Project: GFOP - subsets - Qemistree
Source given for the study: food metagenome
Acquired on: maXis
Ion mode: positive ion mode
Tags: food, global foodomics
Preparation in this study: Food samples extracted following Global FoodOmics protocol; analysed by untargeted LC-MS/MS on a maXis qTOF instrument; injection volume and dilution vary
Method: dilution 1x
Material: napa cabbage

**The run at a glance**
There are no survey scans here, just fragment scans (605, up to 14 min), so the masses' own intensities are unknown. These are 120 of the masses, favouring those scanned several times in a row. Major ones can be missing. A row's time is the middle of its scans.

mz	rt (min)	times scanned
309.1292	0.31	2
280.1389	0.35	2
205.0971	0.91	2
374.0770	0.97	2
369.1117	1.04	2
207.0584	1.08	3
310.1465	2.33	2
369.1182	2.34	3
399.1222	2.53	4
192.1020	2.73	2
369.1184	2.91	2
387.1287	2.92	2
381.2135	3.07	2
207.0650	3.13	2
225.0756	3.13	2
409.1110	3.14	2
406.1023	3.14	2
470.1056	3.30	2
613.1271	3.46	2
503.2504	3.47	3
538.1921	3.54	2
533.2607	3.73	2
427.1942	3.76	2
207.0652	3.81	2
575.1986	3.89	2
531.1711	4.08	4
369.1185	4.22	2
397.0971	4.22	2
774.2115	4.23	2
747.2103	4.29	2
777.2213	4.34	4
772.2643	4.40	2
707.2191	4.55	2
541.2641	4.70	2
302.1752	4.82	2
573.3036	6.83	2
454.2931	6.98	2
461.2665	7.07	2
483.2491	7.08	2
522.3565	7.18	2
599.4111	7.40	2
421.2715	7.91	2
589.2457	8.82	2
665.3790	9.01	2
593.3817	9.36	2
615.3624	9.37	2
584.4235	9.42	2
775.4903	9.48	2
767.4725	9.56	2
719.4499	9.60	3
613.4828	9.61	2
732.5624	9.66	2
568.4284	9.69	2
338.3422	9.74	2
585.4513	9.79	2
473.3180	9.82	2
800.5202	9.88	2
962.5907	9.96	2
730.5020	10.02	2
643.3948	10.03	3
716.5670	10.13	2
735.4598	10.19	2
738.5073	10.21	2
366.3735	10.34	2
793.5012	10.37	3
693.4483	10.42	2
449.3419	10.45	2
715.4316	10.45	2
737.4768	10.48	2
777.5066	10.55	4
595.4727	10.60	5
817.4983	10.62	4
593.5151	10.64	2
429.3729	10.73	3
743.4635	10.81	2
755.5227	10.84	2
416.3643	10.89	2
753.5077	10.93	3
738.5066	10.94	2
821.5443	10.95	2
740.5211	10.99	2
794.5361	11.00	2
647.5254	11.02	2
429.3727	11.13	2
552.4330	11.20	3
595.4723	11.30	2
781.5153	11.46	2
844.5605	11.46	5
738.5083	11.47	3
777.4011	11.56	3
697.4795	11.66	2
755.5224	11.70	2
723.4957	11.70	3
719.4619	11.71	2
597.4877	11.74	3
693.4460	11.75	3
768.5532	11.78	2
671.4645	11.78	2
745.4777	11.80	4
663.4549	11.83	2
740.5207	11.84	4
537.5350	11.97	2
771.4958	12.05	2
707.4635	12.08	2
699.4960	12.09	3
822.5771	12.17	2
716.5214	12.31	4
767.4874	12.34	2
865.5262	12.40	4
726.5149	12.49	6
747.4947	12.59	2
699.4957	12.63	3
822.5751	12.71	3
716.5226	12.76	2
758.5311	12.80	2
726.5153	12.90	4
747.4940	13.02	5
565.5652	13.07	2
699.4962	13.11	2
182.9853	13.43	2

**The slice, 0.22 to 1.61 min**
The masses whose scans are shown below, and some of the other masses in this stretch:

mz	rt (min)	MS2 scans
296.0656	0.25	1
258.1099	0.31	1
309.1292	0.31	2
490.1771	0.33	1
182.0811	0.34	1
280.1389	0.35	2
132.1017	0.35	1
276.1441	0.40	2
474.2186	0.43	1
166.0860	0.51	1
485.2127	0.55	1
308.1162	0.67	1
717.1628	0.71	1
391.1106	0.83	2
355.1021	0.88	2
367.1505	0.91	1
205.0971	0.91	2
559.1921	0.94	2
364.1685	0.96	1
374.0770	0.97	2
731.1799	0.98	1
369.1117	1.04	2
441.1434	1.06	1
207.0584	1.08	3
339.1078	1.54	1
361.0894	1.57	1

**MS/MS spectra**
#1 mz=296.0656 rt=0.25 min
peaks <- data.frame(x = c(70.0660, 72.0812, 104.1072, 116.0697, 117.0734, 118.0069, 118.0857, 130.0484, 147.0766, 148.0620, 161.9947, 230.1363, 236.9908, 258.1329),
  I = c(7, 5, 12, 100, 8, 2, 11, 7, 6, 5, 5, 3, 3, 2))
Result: [M+K]+ of C8H20NO6P, probably Glycero-3-phosphocholine, C[N+](C)(C)CCOP(=O)([O-])OCC(O)CO. Estimated probability 0.84.
Candidates for C8H20NO6P [M+K]+, with the chance of each:
  Glycero-3-phosphocholine, C[N+](C)(C)CCOP(=O)([O-])OCC(O)CO, p=0.84
  none of these, p=0.16
Peaks:
  70.0660 = C4H8N+
  72.0812 = C4H10N+
  104.1072 = C5H14NO+ choline
  116.0697 = C5H10NO2+
  118.0857 = C5H12NO2+ (C3H8KO4P lost)

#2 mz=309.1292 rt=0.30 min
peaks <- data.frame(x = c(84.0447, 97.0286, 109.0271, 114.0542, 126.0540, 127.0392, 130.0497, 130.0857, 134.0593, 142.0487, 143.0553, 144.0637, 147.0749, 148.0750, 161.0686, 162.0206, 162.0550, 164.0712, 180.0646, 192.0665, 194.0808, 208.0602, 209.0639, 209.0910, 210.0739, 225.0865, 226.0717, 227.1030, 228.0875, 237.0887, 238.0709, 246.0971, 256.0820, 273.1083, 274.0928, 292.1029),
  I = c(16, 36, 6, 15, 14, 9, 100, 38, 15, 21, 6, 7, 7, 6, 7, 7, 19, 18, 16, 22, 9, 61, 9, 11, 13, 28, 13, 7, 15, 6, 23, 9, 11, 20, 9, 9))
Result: [M+H]+ of C11H20N2O8; best candidate, uncertain: NC(=O)CCC(NCC(=O)C(O)C(O)C(O)CO)C(=O)O. Estimated probability 0.55. Class: Carboxylic acids and derivatives.
Candidates for C11H20N2O8 [M+H]+, with the chance of each:
  NC(=O)CCC(NCC(=O)C(O)C(O)C(O)CO)C(=O)O, p=0.55
  none of these, p=0.45
Peaks:
  84.0447 = C4H6NO+
  97.0286 = C5H5O2+
  114.0542 = C5H8NO2+ (C6H13NO6 lost)
  126.0540 = C6H8NO2+ (C5H13NO6 lost)
  127.0392 = C6H7O3+ (C5H14N2O5 lost)
  130.0497 = C5H8NO3+ (C6H13NO5 lost)
  130.0857 = C6H12NO2+ (C5H9NO6 lost)
  134.0593 = C8H8NO+
  148.0750 = C9H10NO+
  162.0550 = C9H8NO2+
  164.0712 = C9H10NO2+
  180.0646 = C9H10NO3+
  194.0808 = C10H12NO3+
  208.0602 = C10H10NO4+
  209.0910 = C10H13N2O3+
  225.0865 = C10H13N2O4+
  226.0717 = C10H12NO5+
  227.1030 = C10H15N2O4+
  238.0709 = C11H12NO5+
  246.0971 = C10H16NO6+ (CH5NO2 lost)
  256.0820 = C11H14NO6+ (2 H2O + NH3 lost)
  273.1083 = C11H17N2O6+ (2 H2O lost)
  274.0928 = C11H16NO7+ (H2O + NH3 lost)
  292.1029 = C11H18NO8+ (NH3 lost)

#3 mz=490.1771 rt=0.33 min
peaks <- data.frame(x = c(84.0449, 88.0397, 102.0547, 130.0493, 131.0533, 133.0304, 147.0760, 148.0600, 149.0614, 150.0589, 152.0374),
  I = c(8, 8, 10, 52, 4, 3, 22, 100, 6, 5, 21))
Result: Reads as magnesium adduct ion (MgC17H30N4O11+). Estimated probability 0.56.

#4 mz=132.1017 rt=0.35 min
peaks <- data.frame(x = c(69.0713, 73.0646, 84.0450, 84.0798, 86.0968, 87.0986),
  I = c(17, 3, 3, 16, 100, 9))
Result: Tentatively Leucine, CC(C)CC(N)C(=O)O or a related isomer (C6H13NO2, [M+H]+). Estimated probability 0.62. Class: Carboxylic acids and derivatives.
Peaks:
  84.0798 = C5H10N+ (CH4O2 lost)
  86.0968 = C5H12N+ (CH2O2 lost)

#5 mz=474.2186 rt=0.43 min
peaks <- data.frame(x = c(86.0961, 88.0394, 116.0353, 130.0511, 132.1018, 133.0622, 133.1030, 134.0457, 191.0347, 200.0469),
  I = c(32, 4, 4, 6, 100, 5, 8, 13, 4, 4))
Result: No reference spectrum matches. No formula scored well. Small ions: 132.1018 C6H14NO2+, 86.0961 C5H12N+. Often a marker: 86.0961 (leucine or isoleucine immonium); isomers are possible.

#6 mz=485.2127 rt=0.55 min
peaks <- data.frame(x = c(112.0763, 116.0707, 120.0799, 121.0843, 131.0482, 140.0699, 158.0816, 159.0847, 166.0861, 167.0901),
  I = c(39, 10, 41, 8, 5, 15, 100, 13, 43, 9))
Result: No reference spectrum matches. No formula scored well. Small ions: 158.0816 C7H12NO3+, 120.0799 C8H10N+, 116.0707 C5H10NO2+, 112.0763 C6H10NO+. Often a marker: 120.0799 (phenylalanine immonium); isomers are possible.

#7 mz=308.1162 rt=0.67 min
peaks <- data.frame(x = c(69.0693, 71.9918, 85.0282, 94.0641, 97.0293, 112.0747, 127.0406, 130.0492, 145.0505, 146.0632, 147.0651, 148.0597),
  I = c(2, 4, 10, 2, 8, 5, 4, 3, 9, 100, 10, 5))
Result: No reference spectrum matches. Ranked ion formulas (unconfirmed): C12H22NO6S+ 0.25. Neutral losses: C6H10O5 to 146.0632. Small ions: 85.0282 C4H5O2+.

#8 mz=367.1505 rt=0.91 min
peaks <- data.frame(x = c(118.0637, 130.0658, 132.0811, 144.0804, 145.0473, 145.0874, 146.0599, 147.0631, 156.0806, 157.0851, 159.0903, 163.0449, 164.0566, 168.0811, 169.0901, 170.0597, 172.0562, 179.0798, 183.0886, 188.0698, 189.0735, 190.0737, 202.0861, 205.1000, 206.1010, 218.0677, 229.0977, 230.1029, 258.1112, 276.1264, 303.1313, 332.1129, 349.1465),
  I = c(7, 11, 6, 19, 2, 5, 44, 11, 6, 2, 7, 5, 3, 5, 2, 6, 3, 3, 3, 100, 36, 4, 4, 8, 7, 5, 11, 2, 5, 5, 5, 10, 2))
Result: [M+H]+ of C17H22N2O7; best candidate, uncertain: 1-beta-D-Glucopyranosyl-L-tryptophan, NC(Cc1cn(C2OC(CO)C(O)C(O)C2O)c2ccccc12)C(=O)O. Estimated probability 0.69. Class: Nucleoside and nucleotide analogues.
Candidates for C17H22N2O7 [M+H]+, with the chance of each:
  1-beta-D-Glucopyranosyl-L-tryptophan, NC(Cc1cn(C2OC(CO)C(O)C(O)C2O)c2ccccc12)C(=O)O, p=0.69
  Tryptophan 2-C-mannoside, NC(Cc1c(C2OC(CO)C(O)C(O)C2O)[nH]c2ccccc12)C(=O)O, p=0.09
  none of these, p=0.22
Peaks:
  130.0658 = C9H8N+
  132.0811 = C9H10N+
  144.0804 = C10H10N+
  146.0599 = C9H8NO+
  156.0806 = C11H10N+
  168.0811 = C12H10N+ (C5H13NO7 lost)
  170.0597 = C11H8NO+ (C6H15NO6 lost)
  188.0698 = C11H10NO2+ (C6H13NO5 lost)
  205.1000 = C16H13+
  229.0977 = C13H13N2O2+ (C4H10O5 lost)
  258.1112 = C15H16NO3+ (C2H7NO4 lost)
  332.1129 = C17H18NO6+ (H2O + NH3 lost)

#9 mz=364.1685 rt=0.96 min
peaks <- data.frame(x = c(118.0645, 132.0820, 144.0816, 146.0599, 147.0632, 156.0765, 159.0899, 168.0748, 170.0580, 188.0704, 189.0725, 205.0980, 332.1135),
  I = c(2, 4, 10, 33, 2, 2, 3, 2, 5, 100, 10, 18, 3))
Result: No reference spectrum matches. Ranked ion formulas (unconfirmed): C12H27N3NaO8+ 0.26.

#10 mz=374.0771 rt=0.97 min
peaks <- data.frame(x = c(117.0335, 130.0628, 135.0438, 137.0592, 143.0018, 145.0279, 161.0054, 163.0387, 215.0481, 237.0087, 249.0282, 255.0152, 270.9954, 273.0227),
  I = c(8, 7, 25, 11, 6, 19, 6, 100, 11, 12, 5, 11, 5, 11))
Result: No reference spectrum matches. No formula scored well.

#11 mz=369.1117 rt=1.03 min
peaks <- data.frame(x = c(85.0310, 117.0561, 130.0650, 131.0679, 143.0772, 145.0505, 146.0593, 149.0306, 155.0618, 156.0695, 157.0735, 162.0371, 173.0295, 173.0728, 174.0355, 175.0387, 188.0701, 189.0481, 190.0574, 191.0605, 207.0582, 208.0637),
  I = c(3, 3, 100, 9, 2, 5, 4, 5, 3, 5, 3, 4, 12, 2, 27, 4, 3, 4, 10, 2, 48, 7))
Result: [M+H]+ of C16H20N2O6S, probably 3-Indolylmethyldesulfoglucosinolate, OCC1OC(SC(Cc2c[nH]c3ccccc23)=NO)C(O)C(O)C1O. Estimated probability 0.76.
Candidates for C16H20N2O6S [M+H]+, with the chance of each:
  3-Indolylmethyldesulfoglucosinolate, OCC1OC(SC(Cc2c[nH]c3ccccc23)=NO)C(O)C(O)C1O, p=0.76
  none of these, p=0.24
Peaks:
  130.0650 = C9H8N+ indolylmethyl (quinolinium)
  146.0593 = C9H8NO+
  162.0371 = C9H8NS+
  173.0295 = C10H7NS+•
  189.0481 = C10H9N2S+ (C6H12O6 lost)
  207.0582 = C10H11N2OS+ (C6H10O5 lost)

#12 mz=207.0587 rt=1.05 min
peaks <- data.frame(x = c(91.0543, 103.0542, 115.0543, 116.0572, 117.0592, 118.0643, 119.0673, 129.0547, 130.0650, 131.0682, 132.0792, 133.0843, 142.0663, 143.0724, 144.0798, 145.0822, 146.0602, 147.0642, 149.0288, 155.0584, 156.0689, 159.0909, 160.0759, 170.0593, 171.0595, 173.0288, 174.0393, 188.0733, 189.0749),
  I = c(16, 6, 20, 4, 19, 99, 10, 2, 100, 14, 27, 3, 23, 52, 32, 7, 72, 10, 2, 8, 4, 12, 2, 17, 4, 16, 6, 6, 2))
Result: Likely formula C10H10N2OS ([M+H]+, ion C10H11N2OS+). Estimated probability 0.93.
Peaks:
  91.0543 = C7H7+ (C3H4N2OS lost)
  103.0542 = C8H7+ (C2H4N2OS lost)
  115.0543 = C9H7+ (CH4N2OS lost)
  118.0643 = C8H8N+ (C2H3NOS lost)
  130.0650 = C9H8N+ (CH3NOS lost)
  143.0724 = C10H9N+•
  144.0798 = C10H10N+ (HNOS lost)
  146.0602 = C9H8NO+ (CH3NS lost)
  159.0909 = C10H11N2+ (OS lost)
  173.0288 = C10H7NS+•

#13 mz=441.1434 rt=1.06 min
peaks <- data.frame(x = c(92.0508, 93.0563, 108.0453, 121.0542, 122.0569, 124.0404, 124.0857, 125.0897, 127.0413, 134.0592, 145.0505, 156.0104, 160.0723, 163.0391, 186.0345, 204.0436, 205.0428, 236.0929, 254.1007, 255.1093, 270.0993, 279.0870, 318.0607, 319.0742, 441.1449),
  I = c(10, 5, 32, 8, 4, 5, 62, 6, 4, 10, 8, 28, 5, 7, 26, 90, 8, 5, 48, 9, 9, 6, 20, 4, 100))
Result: [M+H]+ of C18H24N4O7S, probably Cc1cc(C)nc(NS(=O)(=O)c2ccc(NC3OC(CO)C(O)C(O)C3O)cc2)n1. Estimated probability 0.73. Class: Benzene and substituted derivatives.
Candidates for C18H24N4O7S [M+H]+, with the chance of each:
  Cc1cc(C)nc(NS(=O)(=O)c2ccc(NC3OC(CO)C(O)C(O)C3O)cc2)n1, p=0.73
  none of these, p=0.27
Peaks:
  134.0592 = C8H8NO+
  145.0505 = C7H5N4+
  156.0104 = C6H6NO2S+
  160.0723 = C5H10N3O3+
  163.0391 = C9H7O3+
  205.0428 = C10H9N2OS+
  255.1093 = C10H15N4O4+ (C8H10O3S lost)
  318.0607 = C15H12NO7+
  319.0742 = C15H15N2O4S+ (C3H10N2O3 lost)
  441.1449 = C18H25N4O7S+ precursor

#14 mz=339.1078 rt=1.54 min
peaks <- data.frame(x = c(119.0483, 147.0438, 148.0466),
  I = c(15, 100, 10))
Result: Tentatively 4-P-Coumaroylquinic acid, O=C(C=Cc1ccc(O)cc1)OC1C(O)CC(O)(C(=O)O)CC1O or a related isomer (C16H18O8, [M+H]+). Estimated probability 0.58.
Peaks:
  119.0483 = C8H7O+
  147.0438 = C9H7O2+ (C7H12O6 lost)

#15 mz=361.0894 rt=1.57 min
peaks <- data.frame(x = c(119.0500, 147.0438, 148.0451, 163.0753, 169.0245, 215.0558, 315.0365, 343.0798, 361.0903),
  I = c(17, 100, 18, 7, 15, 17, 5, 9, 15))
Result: Comes out with scan 14, and the two masses fit one molecule, C16H18O8, as [M+H]+ there and [M+Na]+ here. Without that clue: [M+Na]+ of C16H18O8; probably O=C(C=Cc1ccc(O)cc1)OC1CC(O)(C(=O)O)CC(O)C1O or a near isomer. Estimated probability 0.84. Class: Organooxygen compounds.
Candidates for C16H18O8 [M+Na]+, with the chance of each:
  O=C(C=Cc1ccc(O)cc1)OC1CC(O)(C(=O)O)CC(O)C1O, p=0.20
  4-P-Coumaroylquinic acid, O=C(C=Cc1ccc(O)cc1)OC1C(O)CC(O)(C(=O)O)CC1O, p=0.11
  O=C(C=Cc1ccc(O)cc1)OC(=O)C1(O)CC(O)C(O)C(O)C1, p=0.04
  none of these, p=0.65
Peaks:
  119.0500 = C8H7O+
  147.0438 = C9H7O2+
  163.0753 = C10H11O2+ (C6H7NaO6 lost)
  215.0558 = C9H11O6+ (C7H7NaO2 lost)
  343.0798 = C16H16NaO7+ (H2O lost)
  361.0903 = C16H18NaO8+ precursor

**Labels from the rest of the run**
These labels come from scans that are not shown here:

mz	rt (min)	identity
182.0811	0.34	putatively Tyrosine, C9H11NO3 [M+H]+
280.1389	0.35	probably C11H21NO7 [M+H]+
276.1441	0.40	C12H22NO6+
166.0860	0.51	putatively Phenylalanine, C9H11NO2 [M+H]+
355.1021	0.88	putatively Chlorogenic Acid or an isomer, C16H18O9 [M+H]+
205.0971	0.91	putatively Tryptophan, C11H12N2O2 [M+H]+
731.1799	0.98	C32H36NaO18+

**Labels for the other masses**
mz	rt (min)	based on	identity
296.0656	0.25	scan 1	likely Glycero-3-phosphocholine, C8H20NO6P [M+K]+
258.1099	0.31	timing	probably [M+H]+ of the molecule that gives 296.0656 (likely Glycero-3-phosphocholine)
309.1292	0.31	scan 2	tentatively NC(=O)CCC(NCC(=O)C(O)C(O)C(O)CO)C(=O)O, C11H20N2O8 [M+H]+
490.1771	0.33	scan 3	probably a magnesium adduct ion
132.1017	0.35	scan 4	tentatively Leucine or an isomer, C6H13NO2 [M+H]+
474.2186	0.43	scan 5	not assigned
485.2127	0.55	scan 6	not assigned
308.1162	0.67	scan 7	not assigned
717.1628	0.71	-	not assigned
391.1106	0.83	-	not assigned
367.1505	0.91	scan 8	tentatively 1-beta-D-Glucopyranosyl-L-tryptophan, C17H22N2O7 [M+H]+
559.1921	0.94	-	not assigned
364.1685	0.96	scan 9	not assigned
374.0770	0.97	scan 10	not assigned
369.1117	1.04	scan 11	likely 3-Indolylmethyldesulfoglucosinolate, C16H20N2O6S [M+H]+
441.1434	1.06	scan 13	likely Cc1cc(C)nc(NS(=O)(=O)c2ccc(NC3OC(CO)C(O)C(O)C3O)cc2)n1, C18H24N4O7S [M+H]+
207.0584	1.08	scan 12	probably C10H10N2OS [M+H]+
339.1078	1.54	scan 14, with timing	tentatively 4-P-Coumaroylquinic acid or an isomer, C16H18O8 [M+H]+, though it may just be [M+H]+ of the molecule that gives 361.0894 (likely O=C(C=Cc1ccc(O)cc1)OC1CC(O)(C(=O)O)CC(O)C1O or an isomer)
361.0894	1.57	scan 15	likely O=C(C=Cc1ccc(O)cc1)OC1CC(O)(C(=O)O)CC(O)C1O or an isomer, C16H18O8 [M+Na]+

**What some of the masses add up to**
- At 0.25 min, 2 masses probably come from one molecule, likely Glycero-3-phosphocholine (C8H20NO6P): 296.0656 [M+K]+ and 258.1099 [M+H]+.